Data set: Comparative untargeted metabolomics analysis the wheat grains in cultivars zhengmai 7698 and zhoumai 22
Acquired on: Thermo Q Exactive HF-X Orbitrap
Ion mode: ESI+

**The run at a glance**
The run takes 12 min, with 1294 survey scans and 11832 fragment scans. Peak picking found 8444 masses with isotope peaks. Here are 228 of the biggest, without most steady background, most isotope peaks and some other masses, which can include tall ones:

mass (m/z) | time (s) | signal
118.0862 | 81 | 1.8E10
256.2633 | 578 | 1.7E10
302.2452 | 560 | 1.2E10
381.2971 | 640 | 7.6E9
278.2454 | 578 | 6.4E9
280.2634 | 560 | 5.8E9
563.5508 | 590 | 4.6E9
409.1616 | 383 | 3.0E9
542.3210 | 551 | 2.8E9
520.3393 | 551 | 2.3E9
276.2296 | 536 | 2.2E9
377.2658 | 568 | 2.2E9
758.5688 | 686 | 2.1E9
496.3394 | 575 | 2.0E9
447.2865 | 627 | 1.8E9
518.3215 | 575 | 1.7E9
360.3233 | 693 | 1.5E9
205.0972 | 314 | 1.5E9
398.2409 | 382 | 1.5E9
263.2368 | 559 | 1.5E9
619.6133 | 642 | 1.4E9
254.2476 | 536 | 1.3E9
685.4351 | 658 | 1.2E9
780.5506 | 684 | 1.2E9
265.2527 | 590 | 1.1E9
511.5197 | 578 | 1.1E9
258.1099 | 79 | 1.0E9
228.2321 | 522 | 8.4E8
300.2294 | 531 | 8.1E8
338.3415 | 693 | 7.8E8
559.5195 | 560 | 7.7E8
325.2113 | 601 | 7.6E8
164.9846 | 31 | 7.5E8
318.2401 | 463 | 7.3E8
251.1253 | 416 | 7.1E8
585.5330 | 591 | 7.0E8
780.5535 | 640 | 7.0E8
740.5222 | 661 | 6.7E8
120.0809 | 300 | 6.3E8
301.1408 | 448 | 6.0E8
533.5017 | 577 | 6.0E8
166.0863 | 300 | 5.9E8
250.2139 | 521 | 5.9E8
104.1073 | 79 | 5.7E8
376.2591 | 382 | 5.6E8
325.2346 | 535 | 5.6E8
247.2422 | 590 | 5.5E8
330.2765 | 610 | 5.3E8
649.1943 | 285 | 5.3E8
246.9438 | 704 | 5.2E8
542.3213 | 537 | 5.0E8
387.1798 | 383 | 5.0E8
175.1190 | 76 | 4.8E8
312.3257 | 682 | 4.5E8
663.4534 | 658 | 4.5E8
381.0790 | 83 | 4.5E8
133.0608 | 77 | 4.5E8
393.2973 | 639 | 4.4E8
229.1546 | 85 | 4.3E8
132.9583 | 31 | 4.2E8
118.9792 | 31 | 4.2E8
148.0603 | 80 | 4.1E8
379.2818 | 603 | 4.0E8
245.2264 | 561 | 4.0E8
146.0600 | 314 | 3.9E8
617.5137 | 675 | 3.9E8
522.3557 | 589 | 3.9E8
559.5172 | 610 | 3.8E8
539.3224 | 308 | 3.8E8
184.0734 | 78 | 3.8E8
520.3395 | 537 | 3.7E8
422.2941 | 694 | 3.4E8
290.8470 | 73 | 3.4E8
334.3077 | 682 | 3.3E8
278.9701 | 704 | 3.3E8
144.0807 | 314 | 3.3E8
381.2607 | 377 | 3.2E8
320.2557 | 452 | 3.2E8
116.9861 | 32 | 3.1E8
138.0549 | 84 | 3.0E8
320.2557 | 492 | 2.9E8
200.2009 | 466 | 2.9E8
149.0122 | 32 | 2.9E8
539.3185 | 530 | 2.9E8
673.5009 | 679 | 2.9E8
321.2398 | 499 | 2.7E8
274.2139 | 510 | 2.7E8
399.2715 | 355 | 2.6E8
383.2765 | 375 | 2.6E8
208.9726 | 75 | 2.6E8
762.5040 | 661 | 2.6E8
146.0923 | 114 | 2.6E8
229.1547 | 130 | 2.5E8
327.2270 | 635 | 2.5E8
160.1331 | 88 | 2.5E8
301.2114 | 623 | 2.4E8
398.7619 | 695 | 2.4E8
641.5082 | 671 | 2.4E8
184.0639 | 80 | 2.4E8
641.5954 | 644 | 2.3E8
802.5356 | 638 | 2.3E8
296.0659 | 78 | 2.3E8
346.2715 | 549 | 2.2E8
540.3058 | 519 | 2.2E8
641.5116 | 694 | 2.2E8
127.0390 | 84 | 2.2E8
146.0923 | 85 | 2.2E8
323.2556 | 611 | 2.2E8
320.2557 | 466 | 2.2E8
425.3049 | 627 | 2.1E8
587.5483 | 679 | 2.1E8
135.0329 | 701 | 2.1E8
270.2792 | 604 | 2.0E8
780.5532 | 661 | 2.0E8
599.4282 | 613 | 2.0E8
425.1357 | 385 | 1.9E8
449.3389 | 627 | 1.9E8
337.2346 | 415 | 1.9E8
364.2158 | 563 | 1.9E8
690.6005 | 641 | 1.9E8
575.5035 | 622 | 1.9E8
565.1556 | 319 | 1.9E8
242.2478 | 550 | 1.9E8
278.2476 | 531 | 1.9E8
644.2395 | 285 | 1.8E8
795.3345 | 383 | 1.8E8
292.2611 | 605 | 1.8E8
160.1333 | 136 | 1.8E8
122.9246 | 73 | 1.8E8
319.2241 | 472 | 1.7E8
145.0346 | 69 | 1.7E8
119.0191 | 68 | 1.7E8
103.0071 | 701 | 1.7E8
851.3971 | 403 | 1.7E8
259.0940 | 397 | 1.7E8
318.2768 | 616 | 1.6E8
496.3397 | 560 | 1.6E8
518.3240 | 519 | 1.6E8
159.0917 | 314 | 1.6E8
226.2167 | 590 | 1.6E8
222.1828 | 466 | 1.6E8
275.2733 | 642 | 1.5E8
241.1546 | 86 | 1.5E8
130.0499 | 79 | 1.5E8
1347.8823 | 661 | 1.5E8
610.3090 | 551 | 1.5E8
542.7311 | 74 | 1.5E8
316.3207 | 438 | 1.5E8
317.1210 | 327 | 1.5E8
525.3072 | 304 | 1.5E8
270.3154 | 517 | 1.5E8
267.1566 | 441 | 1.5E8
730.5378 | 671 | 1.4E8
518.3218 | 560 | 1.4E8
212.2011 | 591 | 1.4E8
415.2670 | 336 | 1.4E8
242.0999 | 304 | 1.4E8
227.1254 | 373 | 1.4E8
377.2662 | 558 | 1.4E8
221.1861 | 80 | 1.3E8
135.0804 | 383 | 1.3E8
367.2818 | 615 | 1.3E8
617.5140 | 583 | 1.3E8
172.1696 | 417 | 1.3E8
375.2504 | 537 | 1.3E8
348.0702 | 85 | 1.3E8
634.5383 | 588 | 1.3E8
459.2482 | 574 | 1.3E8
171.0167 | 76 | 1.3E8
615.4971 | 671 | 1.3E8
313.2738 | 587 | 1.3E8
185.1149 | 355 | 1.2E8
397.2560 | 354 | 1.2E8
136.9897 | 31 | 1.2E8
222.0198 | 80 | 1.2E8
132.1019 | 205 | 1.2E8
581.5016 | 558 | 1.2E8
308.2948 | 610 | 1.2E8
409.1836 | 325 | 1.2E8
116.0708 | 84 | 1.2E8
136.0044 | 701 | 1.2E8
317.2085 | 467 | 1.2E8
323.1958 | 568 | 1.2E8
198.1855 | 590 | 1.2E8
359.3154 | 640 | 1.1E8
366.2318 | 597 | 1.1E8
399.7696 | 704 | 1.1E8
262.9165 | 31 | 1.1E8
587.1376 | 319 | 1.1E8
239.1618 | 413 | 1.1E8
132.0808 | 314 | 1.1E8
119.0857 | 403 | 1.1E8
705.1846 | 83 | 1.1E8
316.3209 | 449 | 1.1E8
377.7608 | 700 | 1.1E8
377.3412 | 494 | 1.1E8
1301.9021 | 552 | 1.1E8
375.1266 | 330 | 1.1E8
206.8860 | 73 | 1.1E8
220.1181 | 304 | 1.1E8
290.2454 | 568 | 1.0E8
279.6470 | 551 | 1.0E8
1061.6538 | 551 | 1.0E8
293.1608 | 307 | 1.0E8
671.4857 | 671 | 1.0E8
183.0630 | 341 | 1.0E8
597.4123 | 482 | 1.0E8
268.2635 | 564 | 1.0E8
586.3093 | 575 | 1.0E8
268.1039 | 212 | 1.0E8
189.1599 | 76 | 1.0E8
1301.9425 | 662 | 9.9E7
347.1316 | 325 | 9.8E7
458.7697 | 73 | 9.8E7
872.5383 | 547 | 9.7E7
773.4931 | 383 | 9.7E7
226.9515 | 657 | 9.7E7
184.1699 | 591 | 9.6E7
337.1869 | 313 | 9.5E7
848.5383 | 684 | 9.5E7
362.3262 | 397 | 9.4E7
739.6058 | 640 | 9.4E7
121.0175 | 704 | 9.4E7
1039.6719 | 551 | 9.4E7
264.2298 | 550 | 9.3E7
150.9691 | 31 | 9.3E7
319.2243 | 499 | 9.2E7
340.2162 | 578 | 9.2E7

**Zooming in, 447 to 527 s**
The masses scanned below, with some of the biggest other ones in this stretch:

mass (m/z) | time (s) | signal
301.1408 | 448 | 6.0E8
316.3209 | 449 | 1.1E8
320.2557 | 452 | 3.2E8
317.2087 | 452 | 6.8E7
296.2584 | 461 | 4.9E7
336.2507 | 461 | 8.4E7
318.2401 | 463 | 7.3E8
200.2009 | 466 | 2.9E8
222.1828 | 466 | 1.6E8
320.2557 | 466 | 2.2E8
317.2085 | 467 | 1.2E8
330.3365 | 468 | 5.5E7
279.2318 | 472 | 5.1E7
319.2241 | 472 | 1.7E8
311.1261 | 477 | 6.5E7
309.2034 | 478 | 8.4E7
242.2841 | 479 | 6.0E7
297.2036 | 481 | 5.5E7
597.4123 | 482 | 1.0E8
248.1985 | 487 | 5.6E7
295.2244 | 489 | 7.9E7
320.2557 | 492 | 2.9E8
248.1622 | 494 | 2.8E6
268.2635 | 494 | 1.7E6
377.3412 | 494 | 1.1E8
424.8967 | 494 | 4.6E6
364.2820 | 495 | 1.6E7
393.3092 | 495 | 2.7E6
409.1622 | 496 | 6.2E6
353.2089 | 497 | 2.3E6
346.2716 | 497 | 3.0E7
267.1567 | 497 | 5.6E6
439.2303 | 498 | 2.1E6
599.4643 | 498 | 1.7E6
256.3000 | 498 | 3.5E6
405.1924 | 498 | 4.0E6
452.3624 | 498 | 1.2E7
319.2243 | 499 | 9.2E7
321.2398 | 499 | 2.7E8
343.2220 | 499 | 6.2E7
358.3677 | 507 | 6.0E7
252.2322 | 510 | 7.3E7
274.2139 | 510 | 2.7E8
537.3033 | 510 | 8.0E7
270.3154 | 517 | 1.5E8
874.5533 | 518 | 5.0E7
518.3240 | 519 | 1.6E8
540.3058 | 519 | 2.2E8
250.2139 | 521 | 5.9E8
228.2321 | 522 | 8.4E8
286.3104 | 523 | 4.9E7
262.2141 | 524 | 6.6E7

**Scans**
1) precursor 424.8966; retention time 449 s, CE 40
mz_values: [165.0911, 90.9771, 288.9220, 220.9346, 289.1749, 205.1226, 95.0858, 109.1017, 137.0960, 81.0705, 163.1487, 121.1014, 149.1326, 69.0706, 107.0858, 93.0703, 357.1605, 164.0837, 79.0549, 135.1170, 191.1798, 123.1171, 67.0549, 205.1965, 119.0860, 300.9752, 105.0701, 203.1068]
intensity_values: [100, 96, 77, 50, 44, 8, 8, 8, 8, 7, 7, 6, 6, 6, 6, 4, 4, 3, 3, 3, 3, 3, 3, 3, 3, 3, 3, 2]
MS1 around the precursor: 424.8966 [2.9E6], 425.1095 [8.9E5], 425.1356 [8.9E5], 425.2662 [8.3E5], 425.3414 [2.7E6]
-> Low-mass fragments fit 163.1487 C12H19+, 149.1326 C11H17+, 121.1014 C9H13+, 109.1017 C8H13+, 107.0858 C8H11+, 95.0858 C7H11+, 81.0705 C6H9+, 69.0706 C5H9+. No formula scored well. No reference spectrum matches. The spectrum may be mixed.

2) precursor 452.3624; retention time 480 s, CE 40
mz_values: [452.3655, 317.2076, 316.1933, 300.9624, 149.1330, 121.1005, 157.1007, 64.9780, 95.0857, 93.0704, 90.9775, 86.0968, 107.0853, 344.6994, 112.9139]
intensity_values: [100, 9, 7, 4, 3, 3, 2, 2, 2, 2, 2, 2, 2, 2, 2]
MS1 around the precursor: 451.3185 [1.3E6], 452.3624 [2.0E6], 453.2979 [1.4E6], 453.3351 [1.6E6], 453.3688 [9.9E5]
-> Low-mass fragments fit 149.1330 C11H17+, 107.0853 C8H11+, 95.0857 C7H11+, 93.0704 C7H9+, 86.0968 C5H12N+. No formula scored well. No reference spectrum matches.

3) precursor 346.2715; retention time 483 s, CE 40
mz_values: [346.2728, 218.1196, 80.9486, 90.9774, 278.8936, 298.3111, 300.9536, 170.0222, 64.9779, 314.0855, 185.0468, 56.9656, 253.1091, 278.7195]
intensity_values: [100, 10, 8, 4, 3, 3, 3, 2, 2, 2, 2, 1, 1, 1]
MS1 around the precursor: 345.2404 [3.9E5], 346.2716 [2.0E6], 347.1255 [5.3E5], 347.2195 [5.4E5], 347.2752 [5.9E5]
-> Best ion formula, uncertain: C20H37NNaO2+. This ion alone may not settle the call.

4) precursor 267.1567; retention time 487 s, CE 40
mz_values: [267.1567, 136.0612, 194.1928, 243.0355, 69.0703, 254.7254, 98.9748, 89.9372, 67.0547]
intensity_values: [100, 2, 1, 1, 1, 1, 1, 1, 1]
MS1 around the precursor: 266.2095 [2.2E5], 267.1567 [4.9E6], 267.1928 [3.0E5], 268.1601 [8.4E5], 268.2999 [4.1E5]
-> The ion is C13H24NaO4+. A better scan would help confirm this.

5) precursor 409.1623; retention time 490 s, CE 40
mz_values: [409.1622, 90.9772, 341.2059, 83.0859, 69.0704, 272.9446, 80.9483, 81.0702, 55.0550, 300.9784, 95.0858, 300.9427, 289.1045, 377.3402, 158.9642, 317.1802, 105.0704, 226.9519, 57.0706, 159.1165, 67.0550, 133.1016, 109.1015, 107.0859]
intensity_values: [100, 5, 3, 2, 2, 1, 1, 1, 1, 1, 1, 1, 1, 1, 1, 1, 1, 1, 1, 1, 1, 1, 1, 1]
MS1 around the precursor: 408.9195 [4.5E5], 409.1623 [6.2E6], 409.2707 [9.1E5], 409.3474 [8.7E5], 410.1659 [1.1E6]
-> Low-mass fragments fit 133.1016 C10H13+, 109.1015 C8H13+, 107.0859 C8H11+, 105.0704 C8H9+, 95.0858 C7H11+, 83.0859 C6H11+, 81.0702 C6H9+, 69.0704 C5H9+, 67.0550 C5H7+, 57.0706 C4H9+, 55.0550 C4H7+. No formula scored well. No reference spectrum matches.

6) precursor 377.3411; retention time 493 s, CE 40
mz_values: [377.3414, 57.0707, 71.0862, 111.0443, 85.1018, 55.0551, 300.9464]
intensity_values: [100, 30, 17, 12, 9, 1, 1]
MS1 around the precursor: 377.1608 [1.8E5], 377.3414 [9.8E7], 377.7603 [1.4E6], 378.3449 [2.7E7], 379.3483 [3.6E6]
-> The ion is C25H45O2+. Likely class: Phenols.
Annotated peaks:
  57.0707 C4H9+
  71.0862 C5H11+
  85.1018 C6H13+
  111.0443 C6H7O2+
  377.3414 precursor

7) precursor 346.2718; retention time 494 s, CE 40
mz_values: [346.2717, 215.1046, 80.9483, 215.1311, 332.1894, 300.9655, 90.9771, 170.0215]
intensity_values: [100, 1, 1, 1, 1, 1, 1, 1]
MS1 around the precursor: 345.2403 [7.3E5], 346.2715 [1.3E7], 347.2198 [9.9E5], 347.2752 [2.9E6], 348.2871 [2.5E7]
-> The ion is C20H37NNaO2+. This ion alone may not settle the call.

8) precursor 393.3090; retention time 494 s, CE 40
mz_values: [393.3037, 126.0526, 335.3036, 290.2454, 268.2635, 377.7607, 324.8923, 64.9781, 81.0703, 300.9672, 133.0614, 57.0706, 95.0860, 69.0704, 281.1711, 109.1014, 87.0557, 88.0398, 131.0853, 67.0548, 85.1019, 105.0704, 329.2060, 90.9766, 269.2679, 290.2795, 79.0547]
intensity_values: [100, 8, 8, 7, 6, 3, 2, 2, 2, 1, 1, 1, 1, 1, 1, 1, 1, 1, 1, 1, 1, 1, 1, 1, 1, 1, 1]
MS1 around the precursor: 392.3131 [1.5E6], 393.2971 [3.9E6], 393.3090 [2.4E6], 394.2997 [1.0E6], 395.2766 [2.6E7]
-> Low-mass fragments fit 131.0853 C10H11+, 109.1014 C8H13+, 105.0704 C8H9+, 95.0860 C7H11+, 88.0398 C3H6NO2+, 87.0557 C3H7N2O+, 85.1019 C6H13+, 81.0703 C6H9+, 79.0547 C6H7+, 69.0704 C5H9+, 67.0548 C5H7+, 57.0706 C4H9+. No formula scored well. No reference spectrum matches. The spectrum may be mixed.

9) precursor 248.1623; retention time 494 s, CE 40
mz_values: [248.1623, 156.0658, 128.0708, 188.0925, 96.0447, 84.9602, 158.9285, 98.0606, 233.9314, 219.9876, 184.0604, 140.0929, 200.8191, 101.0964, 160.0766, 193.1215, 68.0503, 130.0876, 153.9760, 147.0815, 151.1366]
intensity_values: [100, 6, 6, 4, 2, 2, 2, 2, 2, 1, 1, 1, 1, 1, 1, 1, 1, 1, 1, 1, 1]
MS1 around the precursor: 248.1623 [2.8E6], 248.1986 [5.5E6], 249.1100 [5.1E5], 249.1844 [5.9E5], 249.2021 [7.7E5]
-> Low-mass fragments fit 140.0929 C5H10N5+, 128.0708 C6H10NO2+, 101.0964 C6H13O+, 98.0606 C5H8NO+, 96.0447 C5H6NO+, 68.0503 C4H6N+. No formula scored well. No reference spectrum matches. The spectrum may be mixed.

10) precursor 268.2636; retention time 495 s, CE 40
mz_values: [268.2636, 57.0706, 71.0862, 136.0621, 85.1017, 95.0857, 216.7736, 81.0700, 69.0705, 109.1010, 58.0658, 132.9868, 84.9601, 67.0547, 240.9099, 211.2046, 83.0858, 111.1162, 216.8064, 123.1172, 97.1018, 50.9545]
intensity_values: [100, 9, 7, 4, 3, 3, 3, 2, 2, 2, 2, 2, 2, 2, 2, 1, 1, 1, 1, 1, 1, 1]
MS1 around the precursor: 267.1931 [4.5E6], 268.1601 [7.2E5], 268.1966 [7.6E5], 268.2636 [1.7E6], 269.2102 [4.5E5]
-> The ion is C17H34NO+.
Annotated peaks:
  57.0706 C4H9+
  58.0658 C3H8N+
  67.0547 C5H7+
  69.0705 C5H9+ (loss of C12H25NO)
  71.0862 C5H11+ (loss of C12H23NO)
  81.0700 C6H9+ (loss of C11H25NO)
  83.0858 C6H11+ (loss of C11H23NO)
  85.1017 C6H13+ (loss of C11H21NO)
  95.0857 C7H11+ (loss of C10H23NO)
  97.1018 C7H13+ (loss of C10H21NO)
  109.1010 C8H13+ (loss of C9H21NO)
  111.1162 C8H15+ (loss of C9H19NO)
  123.1172 C9H15+ (loss of C8H19NO)
  268.2636 precursor

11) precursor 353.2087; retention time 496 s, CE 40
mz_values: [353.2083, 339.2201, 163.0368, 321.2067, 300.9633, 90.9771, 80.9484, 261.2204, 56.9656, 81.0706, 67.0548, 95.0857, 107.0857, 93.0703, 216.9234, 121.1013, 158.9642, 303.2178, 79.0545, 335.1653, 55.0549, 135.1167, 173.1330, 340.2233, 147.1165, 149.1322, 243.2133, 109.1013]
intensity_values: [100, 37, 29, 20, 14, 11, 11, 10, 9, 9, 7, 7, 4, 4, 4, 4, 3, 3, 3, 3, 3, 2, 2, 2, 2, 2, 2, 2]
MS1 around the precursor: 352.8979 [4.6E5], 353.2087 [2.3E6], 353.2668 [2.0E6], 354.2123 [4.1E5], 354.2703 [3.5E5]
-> Low-mass fragments fit 173.1330 C13H17+, 149.1322 C11H17+, 135.1167 C10H15+, 121.1013 C9H13+, 109.1013 C8H13+, 107.0857 C8H11+, 95.0857 C7H11+, 93.0703 C7H9+, 81.0706 C6H9+, 79.0545 C6H7+, 67.0548 C5H7+, 55.0549 C4H7+. No formula scored well. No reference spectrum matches. The spectrum may be mixed.

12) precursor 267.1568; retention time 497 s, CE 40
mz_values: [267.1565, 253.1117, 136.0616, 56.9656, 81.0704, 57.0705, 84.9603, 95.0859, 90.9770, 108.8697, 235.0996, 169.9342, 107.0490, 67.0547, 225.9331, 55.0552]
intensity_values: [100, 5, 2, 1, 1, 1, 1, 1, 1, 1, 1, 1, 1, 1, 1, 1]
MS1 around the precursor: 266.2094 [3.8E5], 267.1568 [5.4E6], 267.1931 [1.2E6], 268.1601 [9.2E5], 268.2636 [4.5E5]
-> Likely formula C13H24O4 ([M+Na]+, ion C13H24NaO4+).

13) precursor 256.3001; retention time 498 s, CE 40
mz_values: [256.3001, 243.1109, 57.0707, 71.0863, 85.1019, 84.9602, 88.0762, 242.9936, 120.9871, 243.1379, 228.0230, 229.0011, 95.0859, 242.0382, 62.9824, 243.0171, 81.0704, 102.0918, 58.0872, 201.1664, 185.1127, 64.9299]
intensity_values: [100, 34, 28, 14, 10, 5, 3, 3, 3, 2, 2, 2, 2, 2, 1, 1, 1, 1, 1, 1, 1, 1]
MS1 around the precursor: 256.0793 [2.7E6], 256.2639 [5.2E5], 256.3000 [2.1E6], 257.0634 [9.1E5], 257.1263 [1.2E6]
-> Best ion formula, uncertain: C17H38N+. Likely class: Organonitrogen compounds. The spectrum may be mixed.
Annotated peaks:
  57.0707 C4H9+ (loss of C13H29N)
  71.0863 C5H11+ (loss of C12H27N)
  85.1019 C6H13+ (loss of C11H25N)
  256.3001 precursor

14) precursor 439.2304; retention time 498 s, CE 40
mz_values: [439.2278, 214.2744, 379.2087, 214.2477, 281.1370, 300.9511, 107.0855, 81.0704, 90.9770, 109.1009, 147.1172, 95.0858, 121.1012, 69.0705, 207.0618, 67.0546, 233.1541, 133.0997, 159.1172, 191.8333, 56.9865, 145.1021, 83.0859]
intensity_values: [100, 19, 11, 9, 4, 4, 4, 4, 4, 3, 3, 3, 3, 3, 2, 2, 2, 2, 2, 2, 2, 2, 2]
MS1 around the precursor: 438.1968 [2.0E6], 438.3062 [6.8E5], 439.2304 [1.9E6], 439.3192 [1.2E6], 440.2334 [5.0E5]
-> Low-mass fragments fit 159.1172 C12H15+, 147.1172 C11H15+, 145.1021 C11H13+, 121.1012 C9H13+, 109.1009 C8H13+, 107.0855 C8H11+, 95.0858 C7H11+, 83.0859 C6H11+, 81.0704 C6H9+, 69.0705 C5H9+, 67.0546 C5H7+. No formula scored well. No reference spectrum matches. The spectrum may be mixed.

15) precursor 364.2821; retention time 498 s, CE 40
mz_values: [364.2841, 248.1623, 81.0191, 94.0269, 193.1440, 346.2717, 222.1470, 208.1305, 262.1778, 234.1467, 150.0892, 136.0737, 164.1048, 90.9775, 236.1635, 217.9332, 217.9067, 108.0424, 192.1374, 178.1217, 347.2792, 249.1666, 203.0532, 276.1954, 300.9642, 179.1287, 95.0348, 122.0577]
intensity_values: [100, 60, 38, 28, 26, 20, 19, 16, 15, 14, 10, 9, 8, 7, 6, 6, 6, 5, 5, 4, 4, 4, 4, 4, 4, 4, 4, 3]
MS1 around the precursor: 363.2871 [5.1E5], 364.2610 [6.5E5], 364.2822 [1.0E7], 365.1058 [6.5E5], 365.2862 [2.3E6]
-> Precursor loses H2O to 346.2717. Low-mass fragments fit 95.0348 C3H3N4+. Formula candidates: C20H39NNaO3+, score 0.18. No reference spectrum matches.

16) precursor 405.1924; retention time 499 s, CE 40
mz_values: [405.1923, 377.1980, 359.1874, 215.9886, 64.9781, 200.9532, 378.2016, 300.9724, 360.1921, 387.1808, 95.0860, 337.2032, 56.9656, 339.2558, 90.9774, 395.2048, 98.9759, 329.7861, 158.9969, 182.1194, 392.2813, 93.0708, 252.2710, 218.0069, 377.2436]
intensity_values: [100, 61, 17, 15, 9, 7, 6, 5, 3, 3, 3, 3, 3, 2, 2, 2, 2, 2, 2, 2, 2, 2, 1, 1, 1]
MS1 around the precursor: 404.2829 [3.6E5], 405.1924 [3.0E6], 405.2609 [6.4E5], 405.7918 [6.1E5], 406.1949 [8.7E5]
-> Precursor loses CO to 377.1980, CH2O2 to 359.1874. No formula scored well. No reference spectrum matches.

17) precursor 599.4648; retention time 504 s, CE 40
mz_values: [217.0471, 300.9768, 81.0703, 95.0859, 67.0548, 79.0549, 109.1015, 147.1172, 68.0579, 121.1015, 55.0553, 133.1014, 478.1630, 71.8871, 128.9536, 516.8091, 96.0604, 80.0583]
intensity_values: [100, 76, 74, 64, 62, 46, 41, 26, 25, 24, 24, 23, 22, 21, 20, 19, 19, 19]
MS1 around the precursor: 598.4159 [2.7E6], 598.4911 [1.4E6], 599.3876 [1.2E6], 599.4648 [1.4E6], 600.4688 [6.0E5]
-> Low-mass fragments fit 147.1172 C11H15+, 133.1014 C10H13+, 121.1015 C9H13+, 109.1015 C8H13+, 95.0859 C7H11+, 81.0703 C6H9+, 79.0549 C6H7+, 67.0548 C5H7+. No formula scored well. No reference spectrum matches. The spectrum may be mixed.

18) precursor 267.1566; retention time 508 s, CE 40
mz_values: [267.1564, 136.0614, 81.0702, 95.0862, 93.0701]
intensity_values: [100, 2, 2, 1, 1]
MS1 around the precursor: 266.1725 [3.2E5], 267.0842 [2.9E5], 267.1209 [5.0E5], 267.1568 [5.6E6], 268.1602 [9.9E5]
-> Likely formula C13H24O4 ([M+Na]+, ion C13H24NaO4+). A better scan would help confirm this.
Possible structures for C13H24O4 [M+Na]+ (probability):
  Brassylic acid, O=C(O)CCCCCCCCCCCC(=O)O (18%)
  12-methoxy-12-oxododecanoic acid, COC(=O)CCCCCCCCCCC(=O)O (4%)
  none of these (78%)
Annotated peaks:
  81.0702 C6H9+ (loss of C7H15NaO4)
  93.0701 C7H9+
  95.0862 C7H11+ (loss of C6H13NaO4)
  267.1564 precursor

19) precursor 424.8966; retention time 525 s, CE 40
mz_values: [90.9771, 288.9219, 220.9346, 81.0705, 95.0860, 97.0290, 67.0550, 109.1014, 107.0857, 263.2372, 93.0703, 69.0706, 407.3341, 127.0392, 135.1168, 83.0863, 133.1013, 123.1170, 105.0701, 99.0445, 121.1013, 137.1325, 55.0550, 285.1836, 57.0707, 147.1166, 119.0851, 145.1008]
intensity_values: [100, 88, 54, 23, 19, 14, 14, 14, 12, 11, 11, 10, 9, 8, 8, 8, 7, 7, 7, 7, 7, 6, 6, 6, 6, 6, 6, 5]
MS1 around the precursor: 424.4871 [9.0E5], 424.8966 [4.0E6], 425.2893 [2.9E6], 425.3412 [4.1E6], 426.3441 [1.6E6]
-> Low-mass fragments fit 147.1166 C11H15+, 137.1325 C10H17+, 135.1168 C10H15+, 133.1013 C10H13+, 127.0392 C6H7O3+, 123.1170 C9H15+, 121.1013 C9H13+, 109.1014 C8H13+, 107.0857 C8H11+, 105.0701 C8H9+, 99.0445 C5H7O2+, 97.0290 C5H5O2+, 95.0860 C7H11+, 93.0703 C7H9+, 83.0863 C6H11+, 81.0705 C6H9+, 69.0706 C5H9+, 67.0550 C5H7+, 57.0707 C4H9+, 55.0550 C4H7+. No formula scored well. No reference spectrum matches. The spectrum may be mixed.

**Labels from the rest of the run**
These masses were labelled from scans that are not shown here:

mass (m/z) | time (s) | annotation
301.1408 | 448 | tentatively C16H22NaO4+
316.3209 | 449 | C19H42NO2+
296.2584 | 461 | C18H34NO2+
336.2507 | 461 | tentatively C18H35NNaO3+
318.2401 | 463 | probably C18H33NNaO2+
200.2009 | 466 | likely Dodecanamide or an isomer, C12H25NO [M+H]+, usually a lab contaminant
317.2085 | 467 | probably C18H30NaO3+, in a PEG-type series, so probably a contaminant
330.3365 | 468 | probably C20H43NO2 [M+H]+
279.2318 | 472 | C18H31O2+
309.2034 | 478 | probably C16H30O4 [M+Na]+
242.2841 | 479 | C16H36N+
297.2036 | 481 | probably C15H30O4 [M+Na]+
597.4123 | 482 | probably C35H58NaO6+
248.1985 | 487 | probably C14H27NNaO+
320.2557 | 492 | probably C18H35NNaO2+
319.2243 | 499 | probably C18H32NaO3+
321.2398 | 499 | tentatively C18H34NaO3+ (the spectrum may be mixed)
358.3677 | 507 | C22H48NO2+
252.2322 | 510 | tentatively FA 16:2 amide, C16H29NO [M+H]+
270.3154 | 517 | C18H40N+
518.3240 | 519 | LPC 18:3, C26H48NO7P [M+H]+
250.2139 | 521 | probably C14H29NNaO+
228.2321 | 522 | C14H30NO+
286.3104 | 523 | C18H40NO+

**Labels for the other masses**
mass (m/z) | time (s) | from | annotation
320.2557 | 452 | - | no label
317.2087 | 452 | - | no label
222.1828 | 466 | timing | probably [M+Na]+ of the molecule that gives 200.2009 (likely Dodecanamide or an isomer), usually a lab contaminant
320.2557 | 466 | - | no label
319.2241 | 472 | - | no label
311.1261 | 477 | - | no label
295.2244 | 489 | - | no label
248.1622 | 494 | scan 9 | no label
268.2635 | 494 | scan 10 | C17H34NO+
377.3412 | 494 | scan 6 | C25H45O2+
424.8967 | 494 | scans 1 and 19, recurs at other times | no label (perhaps background, or a peak's tail)
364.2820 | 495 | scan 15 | no label
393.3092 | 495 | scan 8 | no label
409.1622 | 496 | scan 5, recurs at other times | no label (perhaps background, or a peak's tail)
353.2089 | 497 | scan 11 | no label
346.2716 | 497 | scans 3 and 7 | tentatively C20H37NNaO2+
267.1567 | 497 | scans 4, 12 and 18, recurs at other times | probably C13H24O4 [M+Na]+ (perhaps background, or a peak's tail)
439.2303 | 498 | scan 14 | no label
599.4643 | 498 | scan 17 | no label
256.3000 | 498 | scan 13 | tentatively C17H38N+ (the spectrum may be mixed)
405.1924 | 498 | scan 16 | no label
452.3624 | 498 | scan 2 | no label
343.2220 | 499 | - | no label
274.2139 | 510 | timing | probably [M+Na]+ of the molecule that gives 252.2322 (tentatively FA 16:2 amide)
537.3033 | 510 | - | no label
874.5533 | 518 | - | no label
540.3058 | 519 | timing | probably [M+Na]+ of the molecule that gives 518.3240 (LPC 18:3)
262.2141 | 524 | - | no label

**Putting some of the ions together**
- At 466 s, 2 masses probably come from one molecule, likely Dodecanamide or an isomer (C12H25NO), usually a lab contaminant: 200.2009 [M+H]+ and 222.1828 [M+Na]+.
- At 510 s, 2 masses probably come from one molecule, tentatively FA 16:2 amide (C16H29NO): 252.2322 [M+H]+ and 274.2139 [M+Na]+.
- At 519 s, 2 masses probably come from one molecule, LPC 18:3 (C26H48NO7P): 518.3240 [M+H]+ and 540.3058 [M+Na]+.